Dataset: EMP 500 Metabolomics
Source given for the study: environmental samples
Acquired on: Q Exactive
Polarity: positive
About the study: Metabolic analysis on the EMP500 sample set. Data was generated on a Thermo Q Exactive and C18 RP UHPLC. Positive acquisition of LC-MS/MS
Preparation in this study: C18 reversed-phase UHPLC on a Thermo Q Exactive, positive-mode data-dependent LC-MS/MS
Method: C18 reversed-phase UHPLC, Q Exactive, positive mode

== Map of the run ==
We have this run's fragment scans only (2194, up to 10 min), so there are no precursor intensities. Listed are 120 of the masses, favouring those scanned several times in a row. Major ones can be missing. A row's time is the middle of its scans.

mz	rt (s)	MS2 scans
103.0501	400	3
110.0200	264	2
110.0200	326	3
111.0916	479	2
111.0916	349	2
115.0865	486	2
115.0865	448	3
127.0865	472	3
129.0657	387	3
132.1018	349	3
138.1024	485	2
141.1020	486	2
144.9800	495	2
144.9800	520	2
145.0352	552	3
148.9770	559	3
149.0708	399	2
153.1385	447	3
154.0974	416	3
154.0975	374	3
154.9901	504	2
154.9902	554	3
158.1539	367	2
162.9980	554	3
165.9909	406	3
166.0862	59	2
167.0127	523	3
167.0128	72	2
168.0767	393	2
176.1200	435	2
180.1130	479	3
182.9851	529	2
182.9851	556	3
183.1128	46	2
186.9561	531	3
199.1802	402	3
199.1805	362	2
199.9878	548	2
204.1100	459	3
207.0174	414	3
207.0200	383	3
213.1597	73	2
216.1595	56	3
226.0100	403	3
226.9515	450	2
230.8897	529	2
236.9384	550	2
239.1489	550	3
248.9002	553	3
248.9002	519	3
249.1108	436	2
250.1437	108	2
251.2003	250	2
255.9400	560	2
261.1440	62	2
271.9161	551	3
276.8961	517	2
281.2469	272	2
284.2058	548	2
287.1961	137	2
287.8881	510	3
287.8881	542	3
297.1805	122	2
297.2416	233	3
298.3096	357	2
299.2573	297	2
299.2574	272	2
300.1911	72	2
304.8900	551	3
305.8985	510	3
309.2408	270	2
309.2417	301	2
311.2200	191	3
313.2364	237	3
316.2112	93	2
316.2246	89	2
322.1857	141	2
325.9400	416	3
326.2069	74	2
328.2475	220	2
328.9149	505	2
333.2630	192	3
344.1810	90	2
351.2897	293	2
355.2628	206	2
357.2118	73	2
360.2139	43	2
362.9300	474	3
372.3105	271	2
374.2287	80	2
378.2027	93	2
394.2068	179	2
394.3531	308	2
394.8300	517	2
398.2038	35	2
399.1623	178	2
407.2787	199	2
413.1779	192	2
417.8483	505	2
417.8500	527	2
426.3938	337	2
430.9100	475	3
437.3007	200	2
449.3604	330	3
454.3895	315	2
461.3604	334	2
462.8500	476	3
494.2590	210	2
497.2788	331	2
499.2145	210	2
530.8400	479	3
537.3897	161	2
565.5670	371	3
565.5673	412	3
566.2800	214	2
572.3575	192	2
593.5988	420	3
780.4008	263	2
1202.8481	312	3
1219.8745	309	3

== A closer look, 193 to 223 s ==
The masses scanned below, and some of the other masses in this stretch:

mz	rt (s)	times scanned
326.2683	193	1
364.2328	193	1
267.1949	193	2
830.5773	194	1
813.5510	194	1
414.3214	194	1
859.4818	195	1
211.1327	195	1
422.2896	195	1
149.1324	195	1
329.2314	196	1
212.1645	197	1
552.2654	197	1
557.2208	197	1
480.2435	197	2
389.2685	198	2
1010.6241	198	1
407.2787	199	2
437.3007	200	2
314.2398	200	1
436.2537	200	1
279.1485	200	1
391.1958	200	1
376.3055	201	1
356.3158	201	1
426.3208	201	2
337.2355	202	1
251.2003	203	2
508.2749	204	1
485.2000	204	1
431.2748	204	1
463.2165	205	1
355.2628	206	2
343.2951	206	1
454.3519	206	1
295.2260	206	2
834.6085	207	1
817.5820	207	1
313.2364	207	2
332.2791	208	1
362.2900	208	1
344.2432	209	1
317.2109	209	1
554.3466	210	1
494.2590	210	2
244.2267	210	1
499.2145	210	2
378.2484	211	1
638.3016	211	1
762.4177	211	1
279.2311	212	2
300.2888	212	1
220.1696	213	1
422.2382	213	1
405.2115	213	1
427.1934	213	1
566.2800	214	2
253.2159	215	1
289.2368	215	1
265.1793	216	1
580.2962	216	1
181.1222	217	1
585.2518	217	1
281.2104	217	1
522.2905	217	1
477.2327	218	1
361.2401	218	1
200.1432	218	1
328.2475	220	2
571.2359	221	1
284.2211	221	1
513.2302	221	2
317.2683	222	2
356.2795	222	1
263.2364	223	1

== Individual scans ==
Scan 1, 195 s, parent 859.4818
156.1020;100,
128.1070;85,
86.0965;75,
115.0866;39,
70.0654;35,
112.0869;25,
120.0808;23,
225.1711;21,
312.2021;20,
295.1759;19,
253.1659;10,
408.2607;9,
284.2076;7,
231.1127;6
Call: [M+H]+ of C44H62N10O8; a weak lead is Malpinin A, CC=C(NC(=O)C(Cc1ccccc1)NC(=O)C(CC(C)C)NC(=O)C(CCCNC(=N)N)NC(=O)C(CC(C)C)NC(C)=O)C(=O)NC(Cc1c[nH]c2ccccc12)C(=O)O or something close to it. Class: Carboxylic acids and derivatives.
Structure candidates for C44H62N10O8 [M+H]+, most likely first:
Malpinin A, CC=C(NC(=O)C(Cc1ccccc1)NC(=O)C(CC(C)C)NC(=O)C(CCCNC(=N)N)NC(=O)C(CC(C)C)NC(C)=O)C(=O)NC(Cc1c[nH]c2ccccc12)C(=O)O 0.39
none of these 0.61

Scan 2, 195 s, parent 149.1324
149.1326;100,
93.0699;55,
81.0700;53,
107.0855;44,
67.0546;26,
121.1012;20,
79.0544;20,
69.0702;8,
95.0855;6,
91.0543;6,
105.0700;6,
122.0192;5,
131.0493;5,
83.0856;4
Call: Fragment formulas: 107.0855 C8H11+, 93.0699 C7H9+, 81.0700 C6H9+. The ion is C11H17+.

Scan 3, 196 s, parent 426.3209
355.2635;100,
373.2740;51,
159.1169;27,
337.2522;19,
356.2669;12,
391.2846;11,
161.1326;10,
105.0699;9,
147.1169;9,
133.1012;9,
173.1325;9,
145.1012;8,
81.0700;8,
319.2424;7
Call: Mass differences fit H2O + NH3 to 391.2846. Fragments: 391.2846 C24H39O4+, 373.2740 C24H37O3+, 355.2635 C24H35O2+, 337.2522 C24H33O+, 161.1326 C12H17+, 159.1169 C12H15+. Likely Muricholic acid, CC(CCC(=O)O)C1CCC2C3C(O)C(O)C4CC(O)CCC4(C)C3CCC12C (C24H40O5, [M+NH4]+). Class: Steroids and steroid derivatives.
Structure candidates for C24H40O5 [M+NH4]+, most likely first:
Muricholic acid, CC(CCC(=O)O)C1CCC2C3C(O)C(O)C4CC(O)CCC4(C)C3CCC12C 0.73
CC(CCC(=O)O)C1CCC2C3C(O)CC4CC(O)CCC4(C)C3C(O)CC12C 0.05
none of these 0.22

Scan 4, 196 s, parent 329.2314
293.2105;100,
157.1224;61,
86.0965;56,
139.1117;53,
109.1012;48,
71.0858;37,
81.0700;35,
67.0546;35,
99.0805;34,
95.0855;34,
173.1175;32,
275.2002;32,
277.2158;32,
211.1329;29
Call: Mass differences fit 2 H2O to 293.2105, 3 H2O to 275.2002. Fragments with one fitting formula: 109.1012 C8H13+, 86.0965 C5H12N+, 81.0700 C6H9+, 71.0858 C5H11+, 67.0546 C5H7+. Formula: undetermined. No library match.

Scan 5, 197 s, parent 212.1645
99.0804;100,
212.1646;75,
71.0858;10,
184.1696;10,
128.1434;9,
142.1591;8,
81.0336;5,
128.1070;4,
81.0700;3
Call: Best ion formula, uncertain: C12H22NO2+.

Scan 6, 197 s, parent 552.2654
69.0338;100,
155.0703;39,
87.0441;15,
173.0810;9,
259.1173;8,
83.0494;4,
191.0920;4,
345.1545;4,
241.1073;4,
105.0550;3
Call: Assigned product ions: 259.1173 C12H19O6+, 173.0810 C8H13O4+, 155.0703 C8H11O3+, 87.0441 C4H7O2+, 83.0494 C5H7O+, 69.0338 C4H5O+. Likely CC(O)CC(=O)OC(C)CC(=O)OC(C)CC(=O)OC(C)CC(=O)OC(C)CC(=O)OC(C)CC(=O)O (C24H38O13, [M+NH4]+). Class: Carboxylic acids and derivatives.
Structure candidates for C24H38O13 [M+NH4]+, most likely first:
CC(O)CC(=O)OC(C)CC(=O)OC(C)CC(=O)OC(C)CC(=O)OC(C)CC(=O)OC(C)CC(=O)O 0.79
none of these 0.21

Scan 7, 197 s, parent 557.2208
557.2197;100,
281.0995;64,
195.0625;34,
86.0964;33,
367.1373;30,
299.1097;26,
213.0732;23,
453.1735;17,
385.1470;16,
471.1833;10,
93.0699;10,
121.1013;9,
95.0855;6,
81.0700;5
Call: Comes out with scan 6, and together they fit one molecule, C24H38O13, as [M+NH4]+ there and [M+Na]+ here. Going by this scan only: Fragments with one fitting formula: 121.1013 C9H13+, 95.0855 C7H11+, 93.0699 C7H9+, 86.0964 C5H12N+, 81.0700 C6H9+. Formula: undetermined. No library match.

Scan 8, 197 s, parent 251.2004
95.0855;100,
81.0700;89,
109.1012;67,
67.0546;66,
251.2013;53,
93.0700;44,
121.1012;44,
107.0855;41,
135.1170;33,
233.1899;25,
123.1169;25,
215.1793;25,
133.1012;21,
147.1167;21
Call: The ion is C16H27O2+. Class: Fatty Acyls.

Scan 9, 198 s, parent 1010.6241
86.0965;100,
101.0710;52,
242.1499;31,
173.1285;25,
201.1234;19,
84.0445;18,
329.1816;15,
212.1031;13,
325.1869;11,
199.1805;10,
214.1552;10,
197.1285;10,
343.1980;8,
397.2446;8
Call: Fragments with one fitting formula: 101.0710 C4H9N2O+, 86.0965 C5H12N+, 84.0445 C4H6NO+. Formula: undetermined. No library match.

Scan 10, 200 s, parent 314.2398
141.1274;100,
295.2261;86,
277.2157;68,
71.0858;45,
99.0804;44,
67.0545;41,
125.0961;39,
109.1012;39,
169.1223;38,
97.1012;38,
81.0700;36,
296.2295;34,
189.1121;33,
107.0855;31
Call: Best ion formula, uncertain: C18H33O4+. What was isolated is the M+1 isotope of that ion.

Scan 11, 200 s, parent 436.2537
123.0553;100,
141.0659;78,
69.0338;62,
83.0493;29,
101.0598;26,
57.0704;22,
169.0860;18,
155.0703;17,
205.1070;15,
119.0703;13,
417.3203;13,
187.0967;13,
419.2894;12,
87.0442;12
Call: Best ion formula, uncertain: C20H38NO9+. A better scan would help confirm this.

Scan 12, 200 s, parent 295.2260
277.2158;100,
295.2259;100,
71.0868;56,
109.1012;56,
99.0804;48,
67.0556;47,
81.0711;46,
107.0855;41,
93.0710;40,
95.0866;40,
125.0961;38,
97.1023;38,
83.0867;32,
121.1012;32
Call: The ion is C18H31O3+. Class: Fatty Acyls.

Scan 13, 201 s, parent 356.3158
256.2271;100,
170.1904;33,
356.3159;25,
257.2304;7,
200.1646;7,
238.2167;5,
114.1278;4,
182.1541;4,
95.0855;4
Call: Assigned product ions: 256.2271 C15H30NO2+, 238.2167 C15H28NO+, 200.1646 C11H22NO2+, 170.1904 C11H24N+. Best ion formula, uncertain: C21H42NO3+.

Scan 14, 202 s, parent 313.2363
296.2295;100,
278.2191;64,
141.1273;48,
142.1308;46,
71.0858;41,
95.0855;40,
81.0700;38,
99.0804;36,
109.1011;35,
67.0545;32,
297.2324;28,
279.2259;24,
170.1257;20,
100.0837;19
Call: Best ion formula, uncertain: C18H33O4+.

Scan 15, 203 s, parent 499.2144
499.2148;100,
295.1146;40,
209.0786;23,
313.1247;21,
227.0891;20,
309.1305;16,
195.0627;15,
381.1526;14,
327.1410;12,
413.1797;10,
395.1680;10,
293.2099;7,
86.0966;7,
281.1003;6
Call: Fragments with one fitting formula: 86.0966 C5H12N+. Formula: undetermined. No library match.

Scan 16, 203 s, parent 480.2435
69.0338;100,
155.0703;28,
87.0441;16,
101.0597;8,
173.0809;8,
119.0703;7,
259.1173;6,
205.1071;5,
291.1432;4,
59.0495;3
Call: C21H38NO11+; most likely C21H34O11 as [M+NH4]+. No structure assigned. Class: Carboxylic acids and derivatives.
Structure candidates for C21H34O11 [M+NH4]+, most likely first:
COC(=O)CC(C)OC(=O)CC(C)OC(=O)CC(C)OC(=O)CC(C)OC(=O)CC(C)O (in silico) 0.20
none of these 0.80

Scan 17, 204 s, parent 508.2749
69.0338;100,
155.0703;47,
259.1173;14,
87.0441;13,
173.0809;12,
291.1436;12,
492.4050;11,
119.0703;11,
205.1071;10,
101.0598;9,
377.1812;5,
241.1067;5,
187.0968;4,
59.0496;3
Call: Fragments: 259.1173 C12H19O6+, 155.0703 C8H11O3+, 87.0441 C4H7O2+, 69.0338 C4H5O+. Best ion formula, uncertain: C23H42NO11+.
Structure candidates for C23H38O11 [M+NH4]+, most likely first:
CCOC(=O)CC(C)OC(=O)CC(C)OC(=O)CC(C)OC(=O)CC(C)OC(=O)CC(C)OC (in silico) 0.13
none of these 0.87

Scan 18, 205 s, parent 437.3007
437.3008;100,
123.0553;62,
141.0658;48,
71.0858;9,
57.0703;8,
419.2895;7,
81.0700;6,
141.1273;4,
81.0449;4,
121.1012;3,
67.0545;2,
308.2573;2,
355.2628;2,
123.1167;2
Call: C24H41N2O5+; most likely C24H40N2O5 as [M+H]+. No structure assigned.

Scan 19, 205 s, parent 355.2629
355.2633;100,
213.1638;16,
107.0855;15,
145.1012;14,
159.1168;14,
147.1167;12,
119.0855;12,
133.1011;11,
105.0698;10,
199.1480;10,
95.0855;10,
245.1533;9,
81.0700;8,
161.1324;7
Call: The ion is C24H35O2+. Class: Steroids and steroid derivatives. May be an in-source fragment.

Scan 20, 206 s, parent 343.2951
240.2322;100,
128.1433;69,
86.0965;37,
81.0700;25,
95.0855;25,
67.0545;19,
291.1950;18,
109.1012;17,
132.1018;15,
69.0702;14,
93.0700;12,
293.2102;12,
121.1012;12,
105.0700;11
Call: Fragment formulas: 240.2322 C15H30NO+, 128.1433 C8H18N+, 95.0855 C7H11+, 86.0965 C5H12N+, 81.0700 C6H9+, 67.0545 C5H7+. Best ion formula, uncertain: C19H39N2O3+.

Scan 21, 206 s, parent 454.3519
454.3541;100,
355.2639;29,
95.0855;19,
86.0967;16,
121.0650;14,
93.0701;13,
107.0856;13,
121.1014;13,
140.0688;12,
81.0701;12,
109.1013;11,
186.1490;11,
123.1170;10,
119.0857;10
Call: Fragment formulas: 355.2639 C24H35O2+, 121.0650 C8H9O+, 107.0856 C8H11+, 95.0855 C7H11+, 93.0701 C7H9+, 86.0967 C5H12N+. Best ion formula, uncertain: C26H48NO5+.

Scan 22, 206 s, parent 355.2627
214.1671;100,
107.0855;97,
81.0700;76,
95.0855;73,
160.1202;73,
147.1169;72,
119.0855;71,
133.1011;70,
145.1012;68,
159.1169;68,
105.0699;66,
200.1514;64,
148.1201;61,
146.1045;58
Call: Best ion formula, uncertain: C24H35O2+. May be an in-source fragment. Some main peaks are unassigned, so the spectrum may be mixed.

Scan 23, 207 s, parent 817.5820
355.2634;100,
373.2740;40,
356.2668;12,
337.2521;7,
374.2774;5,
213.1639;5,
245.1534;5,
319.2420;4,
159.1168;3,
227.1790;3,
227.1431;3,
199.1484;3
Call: The ion is C48H81O10+. Class: Steroids and steroid derivatives.

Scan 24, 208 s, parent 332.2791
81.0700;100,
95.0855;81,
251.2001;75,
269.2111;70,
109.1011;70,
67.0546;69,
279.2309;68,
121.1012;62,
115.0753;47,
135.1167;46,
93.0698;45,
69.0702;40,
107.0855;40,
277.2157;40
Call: Assigned ions: 269.2111 C16H29O3+, 251.2001 C16H27O2+, 95.0855 C7H11+, 81.0700 C6H9+. Best ion formula, uncertain: C18H38NO4+.

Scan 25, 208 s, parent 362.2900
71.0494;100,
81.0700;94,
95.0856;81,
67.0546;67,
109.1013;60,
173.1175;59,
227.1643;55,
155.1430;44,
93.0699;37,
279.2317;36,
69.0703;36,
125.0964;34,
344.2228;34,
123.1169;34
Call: Fragments: 95.0856 C7H11+, 81.0700 C6H9+, 71.0494 C4H7O+, 67.0546 C5H7+. Tentatively the lipid FA 19:1;O3 (C19H36O5, [M+NH4]+).

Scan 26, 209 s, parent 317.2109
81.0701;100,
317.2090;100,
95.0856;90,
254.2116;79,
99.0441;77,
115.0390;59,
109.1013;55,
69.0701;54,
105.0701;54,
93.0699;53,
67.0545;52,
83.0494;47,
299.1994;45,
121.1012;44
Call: Mass differences fit H2O to 299.1994. Fragments with one fitting formula: 115.0390 C5H7O3+, 109.1013 C8H13+, 95.0856 C7H11+, 81.0701 C6H9+, 69.0701 C5H9+. Formula: undetermined. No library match.

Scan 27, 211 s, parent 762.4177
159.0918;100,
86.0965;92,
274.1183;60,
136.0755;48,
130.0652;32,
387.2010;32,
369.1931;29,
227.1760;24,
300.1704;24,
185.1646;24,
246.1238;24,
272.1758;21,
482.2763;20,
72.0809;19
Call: Fragments with one fitting formula: 159.0918 C10H11N2+, 130.0652 C9H8N+, 86.0965 C5H12N+, 72.0809 C4H10N+. Formula: undetermined. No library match.

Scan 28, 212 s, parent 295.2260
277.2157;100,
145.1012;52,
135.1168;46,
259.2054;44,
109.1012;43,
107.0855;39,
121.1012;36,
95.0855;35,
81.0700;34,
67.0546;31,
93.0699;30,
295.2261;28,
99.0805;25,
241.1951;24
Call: The ion is C18H31O3+.

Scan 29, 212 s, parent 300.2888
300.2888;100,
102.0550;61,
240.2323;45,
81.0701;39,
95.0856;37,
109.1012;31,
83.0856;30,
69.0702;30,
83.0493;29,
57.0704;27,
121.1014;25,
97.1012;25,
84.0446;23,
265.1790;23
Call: Assigned product ions: 240.2323 C15H30NO+, 109.1012 C8H13+, 102.0550 C4H8NO2+, 95.0856 C7H11+, 83.0856 C6H11+, 81.0701 C6H9+. Best ion formula, uncertain: C18H38NO2+.

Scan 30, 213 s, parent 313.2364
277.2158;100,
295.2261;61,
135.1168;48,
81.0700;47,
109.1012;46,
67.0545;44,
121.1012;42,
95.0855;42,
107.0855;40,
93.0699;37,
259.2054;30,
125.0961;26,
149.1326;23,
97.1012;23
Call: Peaks explained: 295.2261 C18H31O3+, 277.2158 C18H29O2+, 135.1168 C10H15+, 81.0700 C6H9+. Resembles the [M+H-H2O]+ spectrum of FA 18:2;O3 (m/z 311.2217); the precursor differs by +H2. Ion formula C18H33O4+. Reads as two more hydrogens (a reduced form). The link is tentative.

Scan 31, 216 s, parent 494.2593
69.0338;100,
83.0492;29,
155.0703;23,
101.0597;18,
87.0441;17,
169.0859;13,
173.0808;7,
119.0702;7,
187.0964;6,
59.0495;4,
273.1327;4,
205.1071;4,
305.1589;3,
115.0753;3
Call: C22H40NO11+; most likely C22H36O11 as [M+NH4]+. No structure assigned. Class: Carboxylic acids and derivatives.

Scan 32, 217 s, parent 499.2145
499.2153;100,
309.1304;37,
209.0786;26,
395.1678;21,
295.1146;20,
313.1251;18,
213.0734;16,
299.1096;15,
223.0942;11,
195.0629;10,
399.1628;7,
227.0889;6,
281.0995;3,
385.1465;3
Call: Comes out with scan 31, and together they fit one molecule, C22H36O11, as [M+NH4]+ there and [M+Na]+ here. So this ion is probably C22H36NaO11+.

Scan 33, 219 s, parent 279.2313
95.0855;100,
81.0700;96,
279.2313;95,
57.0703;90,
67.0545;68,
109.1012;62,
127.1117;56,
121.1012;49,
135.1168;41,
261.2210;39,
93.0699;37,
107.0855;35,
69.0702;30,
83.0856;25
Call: The ion is C18H31O2+. Class: Fatty Acyls.

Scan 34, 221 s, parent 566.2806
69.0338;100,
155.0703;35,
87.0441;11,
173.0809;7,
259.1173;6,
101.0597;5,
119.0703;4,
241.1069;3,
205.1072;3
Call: C25H44NO13+; most likely C25H40O13 as [M+NH4]+. No structure assigned. Class: Carboxylic acids and derivatives.
Structure candidates for C25H40O13 [M+NH4]+, most likely first:
COC(=O)CC(C)OC(=O)CC(C)OC(=O)CC(C)OC(=O)CC(C)OC(=O)CC(C)OC(=O)CC(C)O (in silico) 0.20
none of these 0.80

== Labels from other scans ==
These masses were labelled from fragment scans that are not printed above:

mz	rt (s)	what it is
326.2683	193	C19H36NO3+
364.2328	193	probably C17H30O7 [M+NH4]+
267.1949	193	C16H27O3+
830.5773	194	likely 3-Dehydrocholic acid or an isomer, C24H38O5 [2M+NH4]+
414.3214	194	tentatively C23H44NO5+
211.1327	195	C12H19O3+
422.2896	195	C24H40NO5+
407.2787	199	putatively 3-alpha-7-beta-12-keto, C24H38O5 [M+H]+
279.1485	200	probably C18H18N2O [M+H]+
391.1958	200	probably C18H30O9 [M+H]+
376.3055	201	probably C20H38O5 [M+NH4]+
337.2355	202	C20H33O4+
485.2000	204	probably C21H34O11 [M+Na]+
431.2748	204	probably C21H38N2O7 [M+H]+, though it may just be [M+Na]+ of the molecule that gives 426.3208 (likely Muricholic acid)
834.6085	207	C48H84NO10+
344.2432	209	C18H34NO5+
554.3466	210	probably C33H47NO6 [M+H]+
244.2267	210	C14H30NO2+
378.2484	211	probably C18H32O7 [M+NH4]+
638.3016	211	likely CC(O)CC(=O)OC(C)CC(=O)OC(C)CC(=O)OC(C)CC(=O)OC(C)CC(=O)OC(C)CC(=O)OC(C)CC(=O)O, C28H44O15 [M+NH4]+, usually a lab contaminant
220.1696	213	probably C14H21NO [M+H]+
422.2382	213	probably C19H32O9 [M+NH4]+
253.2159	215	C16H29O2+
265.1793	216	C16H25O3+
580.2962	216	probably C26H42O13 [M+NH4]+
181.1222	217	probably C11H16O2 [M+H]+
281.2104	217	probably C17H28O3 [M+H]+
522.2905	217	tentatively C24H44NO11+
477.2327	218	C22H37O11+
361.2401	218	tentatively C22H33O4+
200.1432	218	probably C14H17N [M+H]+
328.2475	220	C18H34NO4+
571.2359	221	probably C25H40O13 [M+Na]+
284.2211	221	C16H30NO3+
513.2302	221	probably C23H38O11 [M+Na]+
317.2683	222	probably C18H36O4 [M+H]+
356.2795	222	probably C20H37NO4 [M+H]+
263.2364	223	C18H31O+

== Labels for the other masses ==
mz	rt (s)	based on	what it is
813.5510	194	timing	probably [2M+H]+ of the molecule that gives 830.5773 (likely 3-Dehydrocholic acid or an isomer)
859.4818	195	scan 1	tentatively Malpinin A or an isomer, C44H62N10O8 [M+H]+
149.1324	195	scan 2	C11H17+
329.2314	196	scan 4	no label
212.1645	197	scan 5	tentatively C12H22NO2+
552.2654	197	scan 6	likely CC(O)CC(=O)OC(C)CC(=O)OC(C)CC(=O)OC(C)CC(=O)OC(C)CC(=O)OC(C)CC(=O)O, C24H38O13 [M+NH4]+, usually a lab contaminant
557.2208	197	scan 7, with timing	probably [M+Na]+ of the molecule that gives 552.2654 (C24H38O13), usually a lab contaminant
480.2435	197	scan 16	probably C21H34O11 [M+NH4]+
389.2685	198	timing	probably [M+H-H2O]+ of the molecule that gives 407.2787 (putatively 3-alpha-7-beta-12-keto)
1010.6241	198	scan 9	no label
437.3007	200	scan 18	probably C24H40N2O5 [M+H]+
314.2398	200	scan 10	perhaps an isotope peak of C18H33O4+
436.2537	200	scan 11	tentatively C20H38NO9+
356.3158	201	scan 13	tentatively C21H42NO3+
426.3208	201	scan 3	likely Muricholic acid, C24H40O5 [M+NH4]+
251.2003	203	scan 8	C16H27O2+
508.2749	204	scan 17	tentatively C23H42NO11+
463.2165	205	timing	probably [M+H]+ of the molecule that gives 485.2000 (C21H34O11)
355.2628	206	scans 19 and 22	C24H35O2+
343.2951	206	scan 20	tentatively C19H39N2O3+
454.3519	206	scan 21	tentatively C26H48NO5+
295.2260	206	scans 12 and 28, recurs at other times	C18H31O3+ (perhaps background, or a peak's tail)
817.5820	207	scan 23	C48H81O10+
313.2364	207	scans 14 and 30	tentatively C18H33O4+
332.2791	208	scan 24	tentatively C18H38NO4+
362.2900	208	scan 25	tentatively FA 19:1;O3, C19H36O5 [M+NH4]+
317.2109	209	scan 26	no label
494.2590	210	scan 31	probably C22H36O11 [M+NH4]+
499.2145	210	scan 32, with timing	probably [M+Na]+ of the molecule that gives 494.2590 (C22H36O11)
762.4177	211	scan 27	no label
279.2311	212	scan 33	C18H31O2+
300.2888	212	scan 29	tentatively C18H38NO2+
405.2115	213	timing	probably [M+H]+ of the molecule that gives 422.2382 (C19H32O9)
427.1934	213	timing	probably [M+Na]+ of the molecule that gives 422.2382 (C19H32O9)
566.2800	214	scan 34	probably C25H40O13 [M+NH4]+
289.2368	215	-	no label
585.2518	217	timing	probably [M+Na]+ of the molecule that gives 580.2962 (C26H42O13)

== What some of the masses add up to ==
- At 194 s, 2 masses probably come from one molecule, likely 3-Dehydrocholic acid or an isomer (C24H38O5): 830.5773 [2M+NH4]+ and 813.5510 [2M+H]+.
- At 197 s, 2 masses probably come from one molecule, likely CC(O)CC(=O)OC(C)CC(=O)OC(C)CC(=O)OC(C)CC(=O)OC(C)CC(=O)OC(C)CC(=O)O (C24H38O13), usually a lab contaminant: 552.2654 [M+NH4]+ and 557.2208 [M+Na]+.
- At 199 s, 2 masses probably come from one molecule, putatively 3-alpha-7-beta-12-keto (C24H38O5): 407.2787 [M+H]+ and 389.2685 [M+H-H2O]+.
- At 204 s, 2 masses probably come from one molecule, C21H34O11: 485.2000 [M+Na]+ and 463.2165 [M+H]+.
- At 210 s, 2 masses probably come from one molecule, C22H36O11: 494.2590 [M+NH4]+ and 499.2145 [M+Na]+.
- At 213 s, 3 masses probably come from one molecule, C19H32O9: 422.2382 [M+NH4]+, 405.2115 [M+H]+ and 427.1934 [M+Na]+.
- At 216 s, 2 masses probably come from one molecule, C26H42O13: 580.2962 [M+NH4]+ and 585.2518 [M+Na]+.